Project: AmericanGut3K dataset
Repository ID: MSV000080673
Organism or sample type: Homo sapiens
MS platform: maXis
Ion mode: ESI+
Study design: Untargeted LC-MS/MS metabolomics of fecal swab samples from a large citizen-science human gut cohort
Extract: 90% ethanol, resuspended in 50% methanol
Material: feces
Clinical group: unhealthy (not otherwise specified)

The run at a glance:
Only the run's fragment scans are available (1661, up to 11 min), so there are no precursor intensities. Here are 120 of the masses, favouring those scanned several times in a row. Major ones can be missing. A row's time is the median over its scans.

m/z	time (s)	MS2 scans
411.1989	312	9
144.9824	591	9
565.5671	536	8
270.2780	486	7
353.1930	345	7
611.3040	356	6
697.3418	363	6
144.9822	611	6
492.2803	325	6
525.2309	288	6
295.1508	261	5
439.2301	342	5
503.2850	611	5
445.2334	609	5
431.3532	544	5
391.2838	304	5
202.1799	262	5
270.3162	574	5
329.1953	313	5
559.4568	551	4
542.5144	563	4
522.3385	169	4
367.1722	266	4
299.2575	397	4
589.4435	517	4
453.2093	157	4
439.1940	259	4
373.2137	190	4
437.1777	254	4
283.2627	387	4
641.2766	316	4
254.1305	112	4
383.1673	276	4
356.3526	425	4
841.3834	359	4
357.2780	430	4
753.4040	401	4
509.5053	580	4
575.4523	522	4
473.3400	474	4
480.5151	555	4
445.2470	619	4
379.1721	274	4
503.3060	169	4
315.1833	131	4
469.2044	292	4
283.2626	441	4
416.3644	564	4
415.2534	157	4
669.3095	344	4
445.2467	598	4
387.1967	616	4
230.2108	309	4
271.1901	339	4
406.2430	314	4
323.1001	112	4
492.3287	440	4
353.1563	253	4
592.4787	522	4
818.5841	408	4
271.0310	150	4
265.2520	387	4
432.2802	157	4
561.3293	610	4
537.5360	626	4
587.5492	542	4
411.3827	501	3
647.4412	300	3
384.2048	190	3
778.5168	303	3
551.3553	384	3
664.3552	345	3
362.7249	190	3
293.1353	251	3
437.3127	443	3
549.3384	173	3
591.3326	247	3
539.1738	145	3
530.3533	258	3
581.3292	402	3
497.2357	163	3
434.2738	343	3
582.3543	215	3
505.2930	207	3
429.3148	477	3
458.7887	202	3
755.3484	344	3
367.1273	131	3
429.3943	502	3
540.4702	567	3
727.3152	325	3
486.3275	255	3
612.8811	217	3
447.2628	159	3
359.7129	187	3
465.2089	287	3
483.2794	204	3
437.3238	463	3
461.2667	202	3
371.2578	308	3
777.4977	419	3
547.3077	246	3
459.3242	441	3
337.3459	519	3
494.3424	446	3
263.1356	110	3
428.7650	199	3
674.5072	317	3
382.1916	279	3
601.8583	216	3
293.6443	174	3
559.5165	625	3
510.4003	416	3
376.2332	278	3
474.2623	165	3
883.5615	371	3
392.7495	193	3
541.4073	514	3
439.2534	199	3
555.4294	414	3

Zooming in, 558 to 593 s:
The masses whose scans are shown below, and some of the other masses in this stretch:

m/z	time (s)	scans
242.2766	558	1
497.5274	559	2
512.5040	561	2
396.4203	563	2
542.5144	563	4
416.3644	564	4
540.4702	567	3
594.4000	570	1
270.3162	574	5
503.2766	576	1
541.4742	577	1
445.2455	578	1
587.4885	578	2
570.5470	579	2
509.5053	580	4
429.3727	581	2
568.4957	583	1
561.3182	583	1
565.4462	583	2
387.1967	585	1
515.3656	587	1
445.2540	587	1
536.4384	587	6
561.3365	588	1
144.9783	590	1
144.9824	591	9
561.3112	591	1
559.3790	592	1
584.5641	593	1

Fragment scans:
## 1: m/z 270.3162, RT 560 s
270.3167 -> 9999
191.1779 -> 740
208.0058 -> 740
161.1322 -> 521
Tentative composition C18H40N+.

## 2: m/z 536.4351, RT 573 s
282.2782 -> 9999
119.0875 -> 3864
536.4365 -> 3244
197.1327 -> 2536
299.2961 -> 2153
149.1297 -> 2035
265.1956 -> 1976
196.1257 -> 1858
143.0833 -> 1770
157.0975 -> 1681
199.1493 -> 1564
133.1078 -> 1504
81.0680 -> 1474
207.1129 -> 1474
Formula: undetermined. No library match.

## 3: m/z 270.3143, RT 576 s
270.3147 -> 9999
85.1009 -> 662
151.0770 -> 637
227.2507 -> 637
Ion formula C18H40N+; adduct and structure open.

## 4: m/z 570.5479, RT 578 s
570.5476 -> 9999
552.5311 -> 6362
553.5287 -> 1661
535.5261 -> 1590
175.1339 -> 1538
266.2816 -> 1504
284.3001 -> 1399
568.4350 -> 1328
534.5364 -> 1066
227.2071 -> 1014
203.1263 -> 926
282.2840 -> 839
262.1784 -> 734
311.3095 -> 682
Ion formula C35H72NO4+; adduct and structure open. This scan alone may not settle the call.

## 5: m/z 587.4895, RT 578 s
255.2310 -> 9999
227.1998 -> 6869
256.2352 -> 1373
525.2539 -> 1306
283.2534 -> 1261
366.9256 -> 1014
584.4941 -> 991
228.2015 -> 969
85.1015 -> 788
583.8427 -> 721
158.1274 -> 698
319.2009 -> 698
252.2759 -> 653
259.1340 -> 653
Tentative composition C34H67O7+. Confidence 0.63.
Peaks:
  255.2310 C16H31O2+
  227.1998 C14H27O2+
  85.1015 C6H13+

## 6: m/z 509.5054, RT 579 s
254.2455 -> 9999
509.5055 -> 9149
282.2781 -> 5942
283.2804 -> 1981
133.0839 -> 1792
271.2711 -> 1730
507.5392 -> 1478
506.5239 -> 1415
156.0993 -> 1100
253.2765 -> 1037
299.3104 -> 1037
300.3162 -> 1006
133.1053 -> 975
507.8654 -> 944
Ion formula C32H65N2O2+; adduct and structure open. This scan alone may not settle the call.

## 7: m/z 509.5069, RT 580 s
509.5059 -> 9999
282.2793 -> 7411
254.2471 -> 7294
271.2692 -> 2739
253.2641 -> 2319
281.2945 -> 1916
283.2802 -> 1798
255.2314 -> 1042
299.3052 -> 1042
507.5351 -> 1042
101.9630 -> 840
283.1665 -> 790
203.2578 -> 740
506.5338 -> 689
Tentative composition C32H65N2O2+. This scan alone may not settle the call. Confidence 0.74.
Peaks:
  509.5059 C32H65N2O2+ precursor
  299.3052 C18H39N2O+
  282.2793 C18H36NO+
  281.2945 C18H37N2+
  255.2314 C16H31O2+
  254.2471 C16H32NO+
  253.2641 C16H33N2+

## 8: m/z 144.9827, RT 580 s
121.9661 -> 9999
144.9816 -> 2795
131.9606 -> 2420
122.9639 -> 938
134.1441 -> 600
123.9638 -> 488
Reads as inorganic or metal-containing ion. Confidence 0.80.

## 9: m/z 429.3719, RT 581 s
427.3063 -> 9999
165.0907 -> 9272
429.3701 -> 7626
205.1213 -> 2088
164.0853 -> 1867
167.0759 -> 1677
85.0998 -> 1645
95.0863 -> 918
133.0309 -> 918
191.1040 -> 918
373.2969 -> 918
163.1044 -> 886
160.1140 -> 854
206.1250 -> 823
Ion formula C29H49O2+; adduct and structure open.

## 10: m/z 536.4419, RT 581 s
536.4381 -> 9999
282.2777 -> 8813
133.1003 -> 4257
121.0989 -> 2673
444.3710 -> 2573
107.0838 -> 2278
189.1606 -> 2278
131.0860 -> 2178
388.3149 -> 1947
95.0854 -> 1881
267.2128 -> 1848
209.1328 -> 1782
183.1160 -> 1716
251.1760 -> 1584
Small ions: 131.0860 C10H11+, 95.0854 C7H11+. Formula: undetermined. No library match.

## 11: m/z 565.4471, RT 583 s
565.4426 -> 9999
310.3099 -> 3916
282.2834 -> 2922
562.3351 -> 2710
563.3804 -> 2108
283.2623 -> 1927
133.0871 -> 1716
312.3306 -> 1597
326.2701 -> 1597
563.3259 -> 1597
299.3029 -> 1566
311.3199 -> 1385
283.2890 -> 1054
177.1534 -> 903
Tentative composition C32H62NaO6+. This ion alone may not settle the call. Much of the strong signal is not assigned to this ion.

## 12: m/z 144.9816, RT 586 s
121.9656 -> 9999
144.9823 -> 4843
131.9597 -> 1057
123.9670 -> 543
Reads as inorganic or metal-containing ion. Confidence 0.80.

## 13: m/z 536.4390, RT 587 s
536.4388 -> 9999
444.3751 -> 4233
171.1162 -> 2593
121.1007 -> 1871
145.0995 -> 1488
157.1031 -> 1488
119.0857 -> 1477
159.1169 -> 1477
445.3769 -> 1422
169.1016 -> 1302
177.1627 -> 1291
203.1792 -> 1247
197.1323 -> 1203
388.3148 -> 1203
Small ions: 171.1162 C13H15+, 169.1016 C13H13+, 159.1169 C12H15+, 121.1007 C9H13+, 119.0857 C9H11+. Formula: undetermined. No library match.

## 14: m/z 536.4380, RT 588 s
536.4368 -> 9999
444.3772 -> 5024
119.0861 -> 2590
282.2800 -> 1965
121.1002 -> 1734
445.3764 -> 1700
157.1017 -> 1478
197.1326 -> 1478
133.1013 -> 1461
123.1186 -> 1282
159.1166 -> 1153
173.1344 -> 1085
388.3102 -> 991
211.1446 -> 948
Mass differences fit C3H9NO2 to 445.3764. Small ions: 159.1166 C12H15+, 157.1017 C12H13+, 121.1002 C9H13+, 119.0861 C9H11+. Formula: undetermined. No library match.

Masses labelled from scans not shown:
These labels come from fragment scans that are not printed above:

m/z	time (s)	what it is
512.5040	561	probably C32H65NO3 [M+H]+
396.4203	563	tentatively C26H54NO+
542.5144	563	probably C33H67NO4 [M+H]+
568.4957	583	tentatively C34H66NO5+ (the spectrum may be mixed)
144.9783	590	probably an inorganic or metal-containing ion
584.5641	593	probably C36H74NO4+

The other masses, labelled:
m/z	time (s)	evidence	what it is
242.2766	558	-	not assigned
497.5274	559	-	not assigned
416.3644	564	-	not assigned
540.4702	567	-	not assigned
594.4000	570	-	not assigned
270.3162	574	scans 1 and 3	tentatively C18H40N+
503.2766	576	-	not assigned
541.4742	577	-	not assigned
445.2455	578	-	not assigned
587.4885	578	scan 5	tentatively C34H67O7+
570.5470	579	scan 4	probably C35H72NO4+
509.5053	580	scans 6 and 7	probably C32H65N2O2+
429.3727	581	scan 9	probably C29H49O2+
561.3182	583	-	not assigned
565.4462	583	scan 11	tentatively C32H62NaO6+ (the spectrum may be mixed)
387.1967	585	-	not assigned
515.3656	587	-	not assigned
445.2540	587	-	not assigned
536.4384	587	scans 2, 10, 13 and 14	not assigned
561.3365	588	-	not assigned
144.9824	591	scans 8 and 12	probably an inorganic or metal-containing ion
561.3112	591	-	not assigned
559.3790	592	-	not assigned